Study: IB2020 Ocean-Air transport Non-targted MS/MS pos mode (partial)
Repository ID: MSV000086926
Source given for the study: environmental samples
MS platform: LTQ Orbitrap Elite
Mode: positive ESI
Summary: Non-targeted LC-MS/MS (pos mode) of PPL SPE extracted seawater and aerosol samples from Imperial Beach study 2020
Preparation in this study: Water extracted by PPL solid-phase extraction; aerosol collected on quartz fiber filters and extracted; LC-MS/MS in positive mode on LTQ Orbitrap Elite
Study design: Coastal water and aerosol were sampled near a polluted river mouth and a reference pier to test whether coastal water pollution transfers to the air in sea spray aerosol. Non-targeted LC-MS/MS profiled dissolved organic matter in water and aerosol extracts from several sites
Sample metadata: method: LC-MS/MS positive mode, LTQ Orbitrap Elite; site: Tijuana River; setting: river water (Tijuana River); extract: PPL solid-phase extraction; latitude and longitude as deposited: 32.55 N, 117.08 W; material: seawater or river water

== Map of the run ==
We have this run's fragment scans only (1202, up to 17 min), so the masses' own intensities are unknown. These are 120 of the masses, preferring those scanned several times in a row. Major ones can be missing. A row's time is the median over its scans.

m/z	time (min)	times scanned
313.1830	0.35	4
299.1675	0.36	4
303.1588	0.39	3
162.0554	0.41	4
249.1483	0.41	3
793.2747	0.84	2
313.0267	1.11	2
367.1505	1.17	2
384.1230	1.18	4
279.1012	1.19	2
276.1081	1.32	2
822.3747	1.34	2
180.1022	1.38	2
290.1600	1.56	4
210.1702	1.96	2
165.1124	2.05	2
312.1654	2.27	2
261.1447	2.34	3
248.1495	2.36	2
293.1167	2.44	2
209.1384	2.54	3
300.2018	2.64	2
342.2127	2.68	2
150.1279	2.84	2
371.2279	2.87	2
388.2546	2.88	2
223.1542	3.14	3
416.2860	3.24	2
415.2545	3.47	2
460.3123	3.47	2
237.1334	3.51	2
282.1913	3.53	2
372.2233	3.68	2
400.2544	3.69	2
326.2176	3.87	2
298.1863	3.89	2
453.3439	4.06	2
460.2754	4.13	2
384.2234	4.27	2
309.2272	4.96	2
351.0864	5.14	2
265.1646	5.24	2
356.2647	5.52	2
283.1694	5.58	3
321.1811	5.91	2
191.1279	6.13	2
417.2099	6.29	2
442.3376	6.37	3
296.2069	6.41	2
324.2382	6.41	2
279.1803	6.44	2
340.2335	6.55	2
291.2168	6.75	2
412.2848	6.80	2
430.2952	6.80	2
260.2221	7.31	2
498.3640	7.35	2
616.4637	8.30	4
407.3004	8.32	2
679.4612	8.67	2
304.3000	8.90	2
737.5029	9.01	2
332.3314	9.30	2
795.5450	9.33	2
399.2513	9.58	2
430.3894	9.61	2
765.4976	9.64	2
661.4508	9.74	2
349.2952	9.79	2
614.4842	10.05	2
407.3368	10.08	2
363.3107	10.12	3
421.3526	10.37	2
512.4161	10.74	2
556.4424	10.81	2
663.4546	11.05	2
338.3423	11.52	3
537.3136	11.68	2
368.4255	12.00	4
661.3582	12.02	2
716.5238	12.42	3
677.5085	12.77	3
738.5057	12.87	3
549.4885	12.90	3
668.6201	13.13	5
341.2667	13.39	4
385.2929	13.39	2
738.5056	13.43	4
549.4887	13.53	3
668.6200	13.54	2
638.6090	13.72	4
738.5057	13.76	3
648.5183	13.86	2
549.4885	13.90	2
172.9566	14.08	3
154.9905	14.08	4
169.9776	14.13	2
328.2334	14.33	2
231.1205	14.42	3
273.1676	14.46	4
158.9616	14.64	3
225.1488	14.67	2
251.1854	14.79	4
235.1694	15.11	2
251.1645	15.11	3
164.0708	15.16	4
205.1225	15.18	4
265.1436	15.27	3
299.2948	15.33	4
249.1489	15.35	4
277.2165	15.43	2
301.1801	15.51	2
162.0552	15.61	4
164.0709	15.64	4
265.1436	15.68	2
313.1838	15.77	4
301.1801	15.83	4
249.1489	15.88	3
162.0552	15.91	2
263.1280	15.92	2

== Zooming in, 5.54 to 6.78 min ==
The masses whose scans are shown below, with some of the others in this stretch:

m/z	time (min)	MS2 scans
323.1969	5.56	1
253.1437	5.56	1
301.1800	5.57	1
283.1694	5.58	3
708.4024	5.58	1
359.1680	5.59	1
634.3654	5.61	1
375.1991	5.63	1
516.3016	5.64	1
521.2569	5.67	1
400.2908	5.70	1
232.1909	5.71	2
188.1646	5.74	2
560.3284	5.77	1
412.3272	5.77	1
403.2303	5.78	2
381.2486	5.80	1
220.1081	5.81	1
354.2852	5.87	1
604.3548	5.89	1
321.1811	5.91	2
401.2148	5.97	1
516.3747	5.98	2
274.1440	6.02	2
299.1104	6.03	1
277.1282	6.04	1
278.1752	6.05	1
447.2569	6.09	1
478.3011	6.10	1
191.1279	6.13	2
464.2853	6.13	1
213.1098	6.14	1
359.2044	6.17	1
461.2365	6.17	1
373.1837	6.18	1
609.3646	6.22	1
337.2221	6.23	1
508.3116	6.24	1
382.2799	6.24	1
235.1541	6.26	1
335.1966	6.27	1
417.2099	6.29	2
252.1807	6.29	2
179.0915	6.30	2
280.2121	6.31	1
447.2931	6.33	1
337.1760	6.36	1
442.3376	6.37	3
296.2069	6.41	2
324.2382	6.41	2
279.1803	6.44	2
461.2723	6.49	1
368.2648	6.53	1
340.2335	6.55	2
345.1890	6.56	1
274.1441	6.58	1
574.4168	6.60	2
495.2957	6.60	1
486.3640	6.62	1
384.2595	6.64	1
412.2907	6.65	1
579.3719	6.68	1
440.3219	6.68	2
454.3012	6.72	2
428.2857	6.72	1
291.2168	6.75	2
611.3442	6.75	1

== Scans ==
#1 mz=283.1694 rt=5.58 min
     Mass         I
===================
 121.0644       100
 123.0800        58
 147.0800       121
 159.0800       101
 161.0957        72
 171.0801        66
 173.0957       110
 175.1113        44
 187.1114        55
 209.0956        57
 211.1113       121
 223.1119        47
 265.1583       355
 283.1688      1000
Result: Ion formula C19H23O2+; adduct and structure open. Estimated probability 1.00. Class: Steroids and steroid derivatives.
Peak formulas, by exact mass:
  121.0644 = C8H9O+
  123.0800 = C8H11O+
  147.0800 = C10H11O+
  159.0800 = C11H11O+
  161.0957 = C11H13O+
  171.0801 = C12H11O+
  173.0957 = C12H13O+
  175.1113 = C12H15O+
  187.1114 = C13H15O+ loss of C6H8O
  209.0956 = C15H13O+ loss of C4H10O
  211.1113 = C15H15O+ loss of C4H8O
  265.1583 = C19H21O+ loss of H2O
  283.1688 = C19H23O2+ precursor

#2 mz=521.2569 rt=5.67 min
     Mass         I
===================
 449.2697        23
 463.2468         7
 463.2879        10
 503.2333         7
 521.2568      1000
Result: Ion formula C22H42NaO12+; adduct and structure open. Another ion of the same compound would help confirm this.

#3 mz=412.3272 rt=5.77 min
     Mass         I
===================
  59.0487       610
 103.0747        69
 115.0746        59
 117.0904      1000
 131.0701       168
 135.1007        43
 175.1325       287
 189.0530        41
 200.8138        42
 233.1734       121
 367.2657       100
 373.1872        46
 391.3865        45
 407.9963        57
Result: Likely formula C20H42O7 ([M+NH4]+, ion C20H46NO7+). Estimated probability 0.94. Class: Organooxygen compounds.
Ranked candidates for C20H42O7 [M+NH4]+:
  0.24 CCOC(C)COC(C)COC(C)COC(C)COC(C)COC(C)CO
  0.20 CCOCC(C)OCC(C)OCC(C)OCC(C)OCC(C)OCC(C)O
  0.56 not listed
Peak formulas, by exact mass:
  59.0487 = C3H7O+
  103.0747 = C5H11O2+
  115.0746 = C6H11O2+
  117.0904 = C6H13O2+
  131.0701 = C6H11O3+
  135.1007 = C6H15O3+
  175.1325 = C9H19O3+

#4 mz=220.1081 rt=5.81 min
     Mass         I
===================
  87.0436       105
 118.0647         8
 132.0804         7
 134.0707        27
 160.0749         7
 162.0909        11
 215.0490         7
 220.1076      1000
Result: Likely formula C11H13N3O2 ([M+H]+, ion C11H14N3O2+). Estimated probability 0.78.
Peak formulas, by exact mass:
  87.0436 = C4H7O2+
  118.0647 = C8H8N+
  132.0804 = C9H10N+ loss of C2H4N2O2
  134.0707 = C7H8N3+ loss of C4H6O2
  160.0749 = C10H10NO+ loss of CH4N2O
  162.0909 = C10H12NO+ loss of CH2N2O
  220.1076 = C11H14N3O2+ precursor

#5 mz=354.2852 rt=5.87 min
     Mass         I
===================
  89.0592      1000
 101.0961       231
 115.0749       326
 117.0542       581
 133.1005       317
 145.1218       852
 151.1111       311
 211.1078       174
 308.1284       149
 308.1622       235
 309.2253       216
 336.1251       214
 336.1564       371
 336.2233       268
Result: Tentative composition C17H40NO6+. The call may need more than this one scan. Estimated probability 0.59.
Ranked candidates for C17H36O6 [M+NH4]+:
  0.12 CCOCC(C)OCC(C)OCC(C)OCC(C)OCC(C)O
  0.88 not listed
Peak formulas, by exact mass:
  89.0592 = C4H9O2+
  101.0961 = C6H13O+
  115.0749 = C6H11O2+
  117.0542 = C5H9O3+
  133.1005 = C10H13+
  145.1218 = C8H17O2+
  151.1111 = C10H15O+
  309.2253 = C15H33O6+ loss of C2H7N

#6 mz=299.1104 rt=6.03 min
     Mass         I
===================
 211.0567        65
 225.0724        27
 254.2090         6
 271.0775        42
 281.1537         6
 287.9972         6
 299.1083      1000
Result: C12H20O7, seen as [M+Na]+; assigned to Triethyl citrate, CCOC(=O)CC(O)(CC(=O)OCC)C(=O)OCC. Estimated probability 0.92. Class: Carboxylic acids and derivatives.
Ranked candidates for C12H20O7 [M+Na]+:
  0.92 Triethyl citrate, CCOC(=O)CC(O)(CC(=O)OCC)C(=O)OCC
  0.08 not listed
Peak formulas, by exact mass:
  211.0567 = C8H12NaO5+ loss of C4H8O2
  225.0724 = C9H14NaO5+ loss of C3H6O2
  271.0775 = C10H16NaO7+ loss of C2H4
  299.1083 = C12H20NaO7+ precursor

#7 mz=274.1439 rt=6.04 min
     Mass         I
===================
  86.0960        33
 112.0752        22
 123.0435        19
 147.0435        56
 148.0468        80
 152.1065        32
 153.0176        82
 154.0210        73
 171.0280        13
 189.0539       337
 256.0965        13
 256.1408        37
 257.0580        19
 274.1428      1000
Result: Ion formula C16H20NO3+; adduct and structure open. Estimated probability 1.00.
Peak formulas, by exact mass:
  86.0960 = C5H12N+
  112.0752 = C6H10NO+
  123.0435 = C7H7O2+
  147.0435 = C9H7O2+
  152.1065 = C9H14NO+
  189.0539 = C11H9O3+ loss of C5H11N
  274.1428 = C16H20NO3+ precursor

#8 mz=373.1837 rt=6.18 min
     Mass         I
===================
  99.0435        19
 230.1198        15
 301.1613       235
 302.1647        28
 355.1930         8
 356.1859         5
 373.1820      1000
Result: Low-mass fragments fit 99.0435 C5H7O2+. Ranked ion formulas (unconfirmed): C22H29O3S+, score 0.40; C16H30NaO8+, score 0.17. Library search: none.

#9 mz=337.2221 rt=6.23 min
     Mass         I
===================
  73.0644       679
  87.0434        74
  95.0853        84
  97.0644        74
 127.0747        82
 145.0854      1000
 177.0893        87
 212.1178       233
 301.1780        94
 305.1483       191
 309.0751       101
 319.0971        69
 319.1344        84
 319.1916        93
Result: Low-mass fragments fit 145.0854 C7H13O3+, 127.0747 C7H11O2+, 97.0644 C6H9O+, 95.0853 C7H11+, 87.0434 C4H7O2+, 73.0644 C4H9O+. Ranked ion formulas (unconfirmed): C16H33O7+, score 0.36. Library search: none.

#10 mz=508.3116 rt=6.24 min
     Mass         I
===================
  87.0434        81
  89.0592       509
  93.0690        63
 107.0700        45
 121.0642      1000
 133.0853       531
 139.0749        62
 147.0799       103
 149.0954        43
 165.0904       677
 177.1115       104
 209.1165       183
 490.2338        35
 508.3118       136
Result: Likely OCCOCCOCCOCCOCCOCCOCCOCCOCCOc1ccccc1 (C24H42O10, [M+NH4]+). Estimated probability 0.75. Class: Phenol ethers.
Ranked candidates for C24H42O10 [M+NH4]+:
  0.75 OCCOCCOCCOCCOCCOCCOCCOCCOCCOc1ccccc1
  0.25 not listed
Peak formulas, by exact mass:
  87.0434 = C4H7O2+
  89.0592 = C4H9O2+ (piece *CCOCCO)
  93.0690 = C7H9+
  107.0700 = C4H11O3+ (piece *OCCOCCO)
  121.0642 = C8H9O+ (piece *CCOc1ccccc1)
  133.0853 = C6H13O3+ (piece *CCOCCOCCO)
  139.0749 = C8H11O2+ (piece *OCCOc1ccccc1)
  147.0799 = C10H11O+
  149.0954 = C10H13O+
  165.0904 = C10H13O2+ (piece *CCOCCOc1ccccc1)
  177.1115 = C8H17O4+ (piece *CCOCCOCCOCCO)
  209.1165 = C12H17O3+ (piece *CCOCCOCCOc1ccccc1)
  508.3118 = C24H46NO10+ precursor

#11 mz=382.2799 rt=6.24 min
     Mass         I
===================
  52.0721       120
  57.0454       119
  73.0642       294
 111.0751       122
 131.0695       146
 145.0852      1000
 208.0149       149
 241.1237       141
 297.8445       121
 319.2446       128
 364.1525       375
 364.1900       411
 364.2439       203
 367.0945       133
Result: Low-mass fragments fit 145.0852 C7H13O3+, 131.0695 C6H11O3+, 73.0642 C4H9O+. No formula scored well. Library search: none.

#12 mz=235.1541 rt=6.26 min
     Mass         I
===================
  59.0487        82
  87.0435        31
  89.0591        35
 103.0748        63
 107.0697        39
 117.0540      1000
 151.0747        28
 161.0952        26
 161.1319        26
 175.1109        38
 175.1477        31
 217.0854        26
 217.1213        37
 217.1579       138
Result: [M+H]+ of C11H22O5; a weak lead is methyl 2-[2-(2-butoxyethoxy)ethoxy]acetate, CCCCOCCOCCOCC(=O)OC or something close to it. Estimated probability 0.51.
Ranked candidates for C11H22O5 [M+H]+:
  0.38 methyl 2-[2-(2-butoxyethoxy)ethoxy]acetate, CCCCOCCOCCOCC(=O)OC
  0.62 not listed
Peak formulas, by exact mass:
  59.0487 = C3H7O+
  103.0748 = C5H11O2+
  117.0540 = C5H9O3+

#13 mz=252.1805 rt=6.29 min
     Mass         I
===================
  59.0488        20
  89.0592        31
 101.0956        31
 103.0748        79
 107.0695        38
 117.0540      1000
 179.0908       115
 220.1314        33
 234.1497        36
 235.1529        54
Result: Comes out with scan 12, and together they fit one molecule, C11H22O5, as [M+H]+ there and [M+NH4]+ here. So this ion is probably C11H26NO5+.
Peak formulas, by exact mass:
  103.0748 = C5H11O2+
  117.0540 = C5H9O3+
  179.0908 = C7H15O5+ loss of C4H11N
  235.1529 = C11H23O5+ loss of NH3

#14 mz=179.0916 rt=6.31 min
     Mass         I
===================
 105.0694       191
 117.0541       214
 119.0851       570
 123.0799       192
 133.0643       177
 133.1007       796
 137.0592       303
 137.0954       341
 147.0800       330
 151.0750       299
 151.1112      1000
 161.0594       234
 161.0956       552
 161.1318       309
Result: Low-mass fragments fit 137.0954 C9H13O+, 137.0592 C8H9O2+, 133.1007 C10H13+, 123.0799 C8H11O+, 117.0541 C5H9O3+. No formula scored well. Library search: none.

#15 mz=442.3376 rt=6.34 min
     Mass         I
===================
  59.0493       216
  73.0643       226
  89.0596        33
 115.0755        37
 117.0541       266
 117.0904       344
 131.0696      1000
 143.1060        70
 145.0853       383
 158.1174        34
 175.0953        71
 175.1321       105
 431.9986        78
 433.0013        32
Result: [M+NH4]+ of C21H44O8; best candidate, uncertain: PPG (7), CC(O)COC(C)COC(C)COC(C)COC(C)COC(C)COC(C)CO. Estimated probability 0.62.
Ranked candidates for C21H44O8 [M+NH4]+:
  0.62 PPG (7), CC(O)COC(C)COC(C)COC(C)COC(C)COC(C)COC(C)CO
  0.38 not listed
Peak formulas, by exact mass:
  59.0493 = C3H7O+
  73.0643 = C4H9O+
  117.0541 = C5H9O3+
  117.0904 = C6H13O2+
  131.0696 = C6H11O3+
  143.1060 = C8H15O2+
  145.0853 = C7H13O3+
  175.0953 = C8H15O4+
  175.1321 = C9H19O3+

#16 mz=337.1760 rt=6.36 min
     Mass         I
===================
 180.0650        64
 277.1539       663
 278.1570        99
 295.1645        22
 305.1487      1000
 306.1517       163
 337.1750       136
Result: Tentative composition C17H25N2O5+. Estimated probability 0.77.
Peak formulas, by exact mass:
  180.0650 = C9H10NO3+
  277.1539 = C15H21N2O3+ loss of C2H4O2
  305.1487 = C16H21N2O4+ loss of CH4O
  337.1750 = C17H25N2O5+ precursor

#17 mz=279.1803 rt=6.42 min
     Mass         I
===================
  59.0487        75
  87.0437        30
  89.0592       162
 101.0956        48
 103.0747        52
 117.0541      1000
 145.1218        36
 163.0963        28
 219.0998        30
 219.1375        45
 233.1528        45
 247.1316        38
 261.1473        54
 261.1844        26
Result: [M+H]+ of C13H26O6; best candidate, uncertain: methyl 2-[2-[2-(2-butoxyethoxy)ethoxy]ethoxy]acetate, CCCCOCCOCCOCCOCC(=O)OC. Estimated probability 0.52.
Ranked candidates for C13H26O6 [M+H]+:
  0.52 methyl 2-[2-[2-(2-butoxyethoxy)ethoxy]ethoxy]acetate, CCCCOCCOCCOCCOCC(=O)OC
  0.03 CCCCOCCOCCOCCOC(=O)COC (in silico)
  0.45 not listed
Peak formulas, by exact mass:
  59.0487 = C3H7O+
  89.0592 = C4H9O2+
  101.0956 = C6H13O+
  103.0747 = C5H11O2+
  117.0541 = C5H9O3+

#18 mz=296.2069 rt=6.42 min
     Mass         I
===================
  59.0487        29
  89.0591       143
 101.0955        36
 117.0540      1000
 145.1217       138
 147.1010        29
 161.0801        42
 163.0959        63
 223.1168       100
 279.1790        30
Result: Elutes with scan 17, and the two masses fit one molecule, C13H26O6, as [M+H]+ there and [M+NH4]+ here. [M+NH4]+ of C13H26O6; best candidate, uncertain: methyl 2-[2-[2-(2-butoxyethoxy)ethoxy]ethoxy]acetate, CCCCOCCOCCOCCOCC(=O)OC. Estimated probability 0.66.
Ranked candidates for C13H26O6 [M+NH4]+:
  0.66 methyl 2-[2-[2-(2-butoxyethoxy)ethoxy]ethoxy]acetate, CCCCOCCOCCOCCOCC(=O)OC
  0.34 not listed
Peak formulas, by exact mass:
  89.0591 = C4H9O2+
  117.0540 = C5H9O3+
  145.1217 = C8H17O2+
  161.0801 = C7H13O4+
  163.0959 = C7H15O4+
  223.1168 = C9H19O6+ loss of C4H11N

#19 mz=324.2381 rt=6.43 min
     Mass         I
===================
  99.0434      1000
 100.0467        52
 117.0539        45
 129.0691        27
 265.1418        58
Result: Tentative composition C15H34NO6+. Estimated probability 0.51.
Peak formulas, by exact mass:
  99.0434 = C5H7O2+
  117.0539 = C5H9O3+

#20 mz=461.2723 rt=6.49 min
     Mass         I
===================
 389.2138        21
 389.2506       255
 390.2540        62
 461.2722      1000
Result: Likely formula C21H42O9 ([M+Na]+, ion C21H42NaO9+). Estimated probability 0.98.
Ranked candidates for C21H42O9 [M+Na]+:
  0.47 CCCCCCOCCOCCOCCOCCOCCOCCOCCC(=O)O
  0.06 CC(O)COC(C)COC(C)COC(C)COC(C)COC(C)COCCC(=O)O
  0.03 CC(O)COC(C)COC(C)COC(C)COC(C)COC(C)COC(C)C(=O)O (in silico)
  0.44 not listed
Peak formulas, by exact mass:
  389.2138 = C17H34NaO8+ loss of C4H8O
  389.2506 = C20H37O7+
  461.2722 = C21H42NaO9+ precursor

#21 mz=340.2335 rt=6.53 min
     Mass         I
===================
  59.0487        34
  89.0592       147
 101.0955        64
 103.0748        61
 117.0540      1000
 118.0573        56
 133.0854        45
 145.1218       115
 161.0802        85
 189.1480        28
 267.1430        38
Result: Likely CCCCOCCOCCOCCOCCOCC(=O)OC (C15H30O7, [M+NH4]+). Estimated probability 0.73. Class: Carboxylic acids and derivatives.
Ranked candidates for C15H30O7 [M+NH4]+:
  0.73 CCCCOCCOCCOCCOCCOCC(=O)OC
  0.27 not listed
Peak formulas, by exact mass:
  89.0592 = C4H9O2+
  101.0955 = C6H13O+ (piece *CCOCCCC)
  103.0748 = C5H11O2+
  117.0540 = C5H9O3+ (piece *CCOCC(=O)OC)
  133.0854 = C6H13O3+
  145.1218 = C8H17O2+ (piece *CCOCCOCCCC)
  161.0802 = C7H13O4+ (piece *CCOCCOCC(=O)OC)

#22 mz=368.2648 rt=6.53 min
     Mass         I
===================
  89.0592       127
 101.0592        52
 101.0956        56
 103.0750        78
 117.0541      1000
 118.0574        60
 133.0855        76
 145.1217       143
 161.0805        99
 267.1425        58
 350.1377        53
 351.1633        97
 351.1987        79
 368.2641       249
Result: Likely formula C17H34O7 ([M+NH4]+, ion C17H38NO7+). Estimated probability 0.97.
Ranked candidates for C17H34O7 [M+NH4]+:
  0.32 CCCCOCCOCCOCCOCCOCCC(=O)OCC
  0.20 CCCCCCOCCOCCOCCOCCOCC(=O)OC
  0.48 not listed
Peak formulas, by exact mass:
  89.0592 = C4H9O2+
  101.0592 = C5H9O2+
  101.0956 = C6H13O+
  103.0750 = C5H11O2+
  117.0541 = C5H9O3+
  133.0855 = C6H13O3+
  145.1217 = C8H17O2+
  161.0805 = C7H13O4+
  267.1425 = C11H23O7+
  368.2641 = C17H38NO7+ precursor

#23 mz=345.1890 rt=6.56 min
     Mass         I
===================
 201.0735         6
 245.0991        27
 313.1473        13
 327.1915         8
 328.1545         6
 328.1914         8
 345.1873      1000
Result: Appears at about the same time as scan 21, and together they fit one molecule, C15H30O7, as [M+NH4]+ there and [M+Na]+ here. That would make the ion C15H30NaO7+.

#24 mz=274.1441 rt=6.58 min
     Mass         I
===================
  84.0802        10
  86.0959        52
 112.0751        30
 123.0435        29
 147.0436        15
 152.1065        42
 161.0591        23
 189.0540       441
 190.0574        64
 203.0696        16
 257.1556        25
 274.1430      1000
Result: [M+H]+ of C16H19NO3; best candidate, uncertain: O=C(C=CC=Cc1ccc(O)c(O)c1)N1CCCCC1. Estimated probability 0.65.
Ranked candidates for C16H19NO3 [M+H]+:
  0.65 O=C(C=CC=Cc1ccc(O)c(O)c1)N1CCCCC1
  0.35 not listed
Peak formulas, by exact mass:
  86.0959 = C5H12N+
  112.0751 = C6H10NO+
  123.0435 = C7H7O2+
  152.1065 = C9H14NO+
  161.0591 = C10H9O2+
  189.0540 = C11H9O3+ loss of C5H11N
  274.1430 = C16H20NO3+ precursor

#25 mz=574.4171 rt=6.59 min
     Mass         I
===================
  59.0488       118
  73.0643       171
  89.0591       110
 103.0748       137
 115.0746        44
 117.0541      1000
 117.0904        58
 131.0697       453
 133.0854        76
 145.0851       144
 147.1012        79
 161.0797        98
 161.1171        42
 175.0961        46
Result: Likely formula C27H56O11 ([M+NH4]+, ion C27H60NO11+). Estimated probability 0.83.
Peak formulas, by exact mass:
  59.0488 = C3H7O+
  73.0643 = C4H9O+
  89.0591 = C4H9O2+
  103.0748 = C5H11O2+
  115.0746 = C6H11O2+
  117.0541 = C5H9O3+
  117.0904 = C6H13O2+
  131.0697 = C6H11O3+
  133.0854 = C6H13O3+
  145.0851 = C7H13O3+
  147.1012 = C7H15O3+
  161.0797 = C7H13O4+
  161.1171 = C8H17O3+
  175.0961 = C8H15O4+

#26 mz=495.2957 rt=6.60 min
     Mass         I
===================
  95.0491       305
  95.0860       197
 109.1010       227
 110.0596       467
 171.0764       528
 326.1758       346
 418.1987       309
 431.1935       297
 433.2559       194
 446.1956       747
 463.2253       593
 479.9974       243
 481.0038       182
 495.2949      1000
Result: Tentative composition C27H43O8+. A better scan would help confirm this.

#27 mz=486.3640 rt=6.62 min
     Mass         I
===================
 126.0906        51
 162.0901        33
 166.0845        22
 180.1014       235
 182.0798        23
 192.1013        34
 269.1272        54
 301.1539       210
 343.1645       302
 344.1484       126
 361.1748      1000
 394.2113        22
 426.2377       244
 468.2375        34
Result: Ion formula C23H52NO9+; adduct and structure open. A better scan would help confirm this. Some main peaks are unassigned, so the spectrum may be mixed.

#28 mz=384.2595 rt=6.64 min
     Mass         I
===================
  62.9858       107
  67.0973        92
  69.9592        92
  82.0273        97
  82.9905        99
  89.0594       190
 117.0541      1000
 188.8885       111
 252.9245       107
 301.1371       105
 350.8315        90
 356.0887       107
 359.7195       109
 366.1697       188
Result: Low-mass fragments fit 117.0541 C5H9O3+, 89.0594 C4H9O2+. No formula scored well. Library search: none.

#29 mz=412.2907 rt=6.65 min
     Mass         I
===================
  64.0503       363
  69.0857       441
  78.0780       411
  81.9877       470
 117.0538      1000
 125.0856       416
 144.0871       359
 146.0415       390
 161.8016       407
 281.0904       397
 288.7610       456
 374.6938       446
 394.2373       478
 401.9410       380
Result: Ion formula C19H42NO8+; adduct and structure open. A better scan would help confirm this.

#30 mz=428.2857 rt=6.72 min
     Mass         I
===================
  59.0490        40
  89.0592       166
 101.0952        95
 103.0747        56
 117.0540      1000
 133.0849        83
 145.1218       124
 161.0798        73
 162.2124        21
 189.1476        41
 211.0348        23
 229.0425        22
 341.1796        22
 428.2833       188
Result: [M+NH4]+ of C19H38O9; best candidate, uncertain: CCCCOCCOCCOCCOCCOCCOCCOCC(=O)OC. Estimated probability 0.51. Class: Carboxylic acids and derivatives.
Ranked candidates for C19H38O9 [M+NH4]+:
  0.51 CCCCOCCOCCOCCOCCOCCOCCOCC(=O)OC
  0.10 CCCCOCCOCCOCCOCCOCCOCCOCCC(=O)O
  0.39 not listed
Peak formulas, by exact mass:
  89.0592 = C4H9O2+
  101.0952 = C6H13O+
  103.0747 = C5H11O2+
  117.0540 = C5H9O3+
  133.0849 = C6H13O3+
  145.1218 = C8H17O2+
  161.0798 = C7H13O4+
  189.1476 = C10H21O3+
  428.2833 = C19H42NO9+ precursor

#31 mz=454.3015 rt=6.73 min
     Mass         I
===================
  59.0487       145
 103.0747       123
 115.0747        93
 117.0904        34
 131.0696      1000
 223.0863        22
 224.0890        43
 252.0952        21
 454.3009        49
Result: Tentative composition C21H44NO9+. Estimated probability 0.64.
Peak formulas, by exact mass:
  59.0487 = C3H7O+
  103.0747 = C5H11O2+
  115.0747 = C6H11O2+
  131.0696 = C6H11O3+
  454.3009 = C21H44NO9+ precursor

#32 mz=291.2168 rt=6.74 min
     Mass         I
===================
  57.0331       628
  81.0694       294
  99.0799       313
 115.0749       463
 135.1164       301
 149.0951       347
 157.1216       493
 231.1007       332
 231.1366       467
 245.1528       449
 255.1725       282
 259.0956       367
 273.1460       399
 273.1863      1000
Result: Tentative composition C15H31O5+. Another ion of the same compound would help confirm this.

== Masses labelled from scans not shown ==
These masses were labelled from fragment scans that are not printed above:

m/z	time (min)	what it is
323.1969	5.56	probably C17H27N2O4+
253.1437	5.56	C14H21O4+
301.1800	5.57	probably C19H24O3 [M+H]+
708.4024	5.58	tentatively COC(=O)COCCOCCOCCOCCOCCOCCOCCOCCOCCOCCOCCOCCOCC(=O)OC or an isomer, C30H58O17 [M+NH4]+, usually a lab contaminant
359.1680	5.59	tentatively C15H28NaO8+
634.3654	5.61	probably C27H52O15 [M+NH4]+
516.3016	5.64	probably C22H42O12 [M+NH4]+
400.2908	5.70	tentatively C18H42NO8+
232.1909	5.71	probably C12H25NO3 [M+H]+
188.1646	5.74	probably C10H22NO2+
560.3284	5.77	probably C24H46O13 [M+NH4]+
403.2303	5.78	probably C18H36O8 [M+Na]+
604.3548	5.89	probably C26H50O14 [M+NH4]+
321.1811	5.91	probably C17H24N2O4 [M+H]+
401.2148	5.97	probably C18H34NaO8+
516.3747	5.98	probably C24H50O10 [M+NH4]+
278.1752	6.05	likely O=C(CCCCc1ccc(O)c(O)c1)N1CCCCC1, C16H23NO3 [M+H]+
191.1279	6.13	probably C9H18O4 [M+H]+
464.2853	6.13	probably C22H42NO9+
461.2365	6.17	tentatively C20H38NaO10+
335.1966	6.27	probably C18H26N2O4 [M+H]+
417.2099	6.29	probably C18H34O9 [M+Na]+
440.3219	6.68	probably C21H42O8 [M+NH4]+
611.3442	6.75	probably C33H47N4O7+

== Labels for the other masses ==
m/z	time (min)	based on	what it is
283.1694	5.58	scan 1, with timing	probably [M+H-H2O]+ of the molecule that gives 301.1800 (C19H24O3)
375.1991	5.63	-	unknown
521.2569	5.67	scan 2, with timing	probably [M+Na]+ of the molecule that gives 516.3016 (C22H42O12)
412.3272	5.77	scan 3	probably C20H42O7 [M+NH4]+
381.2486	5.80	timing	probably [M+H]+ of the molecule that gives 403.2303 (C18H36O8)
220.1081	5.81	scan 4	probably C11H13N3O2 [M+H]+
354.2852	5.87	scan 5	tentatively C17H40NO6+
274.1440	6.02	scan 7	C16H20NO3+
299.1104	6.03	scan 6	Triethyl citrate, C12H20O7 [M+Na]+, usually a lab contaminant
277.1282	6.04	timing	probably [M+H]+ of the molecule that gives 299.1104 (Triethyl citrate), usually a lab contaminant
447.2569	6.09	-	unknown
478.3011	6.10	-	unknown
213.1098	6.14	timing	probably [M+Na]+ of the molecule that gives 191.1279 (C9H18O4)
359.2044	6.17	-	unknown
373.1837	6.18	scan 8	unknown
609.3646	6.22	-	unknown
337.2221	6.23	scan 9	unknown
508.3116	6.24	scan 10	likely OCCOCCOCCOCCOCCOCCOCCOCCOCCOc1ccccc1, C24H42O10 [M+NH4]+, usually a lab contaminant
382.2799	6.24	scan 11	unknown
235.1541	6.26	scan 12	tentatively methyl 2-[2-(2-butoxyethoxy)ethoxy]acetate or an isomer, C11H22O5 [M+H]+, usually a lab contaminant
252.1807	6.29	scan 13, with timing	probably [M+NH4]+ of the molecule that gives 235.1541 (tentatively methyl 2-[2-(2-butoxyethoxy)ethoxy]acetate or an isomer), usually a lab contaminant
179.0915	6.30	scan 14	unknown
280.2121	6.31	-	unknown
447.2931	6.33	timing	probably [M+Na]+ of the molecule that gives 442.3376 (tentatively PPG (7)), usually a lab contaminant
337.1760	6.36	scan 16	tentatively C17H25N2O5+
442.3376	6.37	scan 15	tentatively PPG (7), C21H44O8 [M+NH4]+, usually a lab contaminant
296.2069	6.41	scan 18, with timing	probably [M+NH4]+ of the molecule that gives 279.1803 (C13H26O6), usually a lab contaminant
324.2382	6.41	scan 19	tentatively C15H34NO6+
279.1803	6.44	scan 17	tentatively methyl 2-[2-[2-(2-butoxyethoxy)ethoxy]ethoxy]acetate, C13H26O6 [M+H]+, usually a lab contaminant
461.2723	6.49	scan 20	probably C21H42O9 [M+Na]+
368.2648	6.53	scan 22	probably C17H34O7 [M+NH4]+
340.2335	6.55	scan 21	likely CCCCOCCOCCOCCOCCOCC(=O)OC, C15H30O7 [M+NH4]+, usually a lab contaminant
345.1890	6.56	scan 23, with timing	probably [M+Na]+ of the molecule that gives 340.2335 (likely CCCCOCCOCCOCCOCCOCC(=O)OC), usually a lab contaminant
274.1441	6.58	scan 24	tentatively O=C(C=CC=Cc1ccc(O)c(O)c1)N1CCCCC1, C16H19NO3 [M+H]+
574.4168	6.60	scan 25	probably C27H56O11 [M+NH4]+
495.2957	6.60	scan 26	tentatively C27H43O8+
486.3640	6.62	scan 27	probably C23H52NO9+ (the spectrum may be mixed)
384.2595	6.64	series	likely a PEG-type polymer or detergent, one of a series with steps of C2H4O
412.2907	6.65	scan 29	probably C19H42NO8+
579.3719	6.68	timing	probably [M+Na]+ of the molecule that gives 574.4168 (C27H56O11)
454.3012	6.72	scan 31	tentatively C21H44NO9+
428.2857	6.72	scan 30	tentatively CCCCOCCOCCOCCOCCOCCOCCOCC(=O)OC, C19H38O9 [M+NH4]+, usually a lab contaminant
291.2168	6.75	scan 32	tentatively C15H31O5+

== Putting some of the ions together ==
- At 5.57 min, 2 masses probably come from one molecule, C19H24O3: 301.1800 [M+H]+ and 283.1694 [M+H-H2O]+.
- At 5.64 min, 2 masses probably come from one molecule, C22H42O12: 516.3016 [M+NH4]+ and 521.2569 [M+Na]+.
- At 5.78 min, 2 masses probably come from one molecule, C18H36O8: 403.2303 [M+Na]+ and 381.2486 [M+H]+.
- At 6.03 min, 2 masses probably come from one molecule, Triethyl citrate (C12H20O7), usually a lab contaminant: 299.1104 [M+Na]+ and 277.1282 [M+H]+.
- At 6.13 min, 2 masses probably come from one molecule, C9H18O4: 191.1279 [M+H]+ and 213.1098 [M+Na]+.
- At 6.26 min, 2 masses probably come from one molecule, tentatively methyl 2-[2-(2-butoxyethoxy)ethoxy]acetate or an isomer (C11H22O5), usually a lab contaminant: 235.1541 [M+H]+ and 252.1807 [M+NH4]+.
- At 6.37 min, 2 masses probably come from one molecule, tentatively PPG (7) (C21H44O8), usually a lab contaminant: 442.3376 [M+NH4]+ and 447.2931 [M+Na]+.
- At 6.44 min, 2 masses probably come from one molecule, tentatively methyl 2-[2-[2-(2-butoxyethoxy)ethoxy]ethoxy]acetate (C13H26O6), usually a lab contaminant: 279.1803 [M+H]+ and 296.2069 [M+NH4]+.
- At 6.55 min, 2 masses probably come from one molecule, likely CCCCOCCOCCOCCOCCOCC(=O)OC (C15H30O7), usually a lab contaminant: 340.2335 [M+NH4]+ and 345.1890 [M+Na]+.
- At 6.60 min, 2 masses probably come from one molecule, C27H56O11: 574.4168 [M+NH4]+ and 579.3719 [M+Na]+.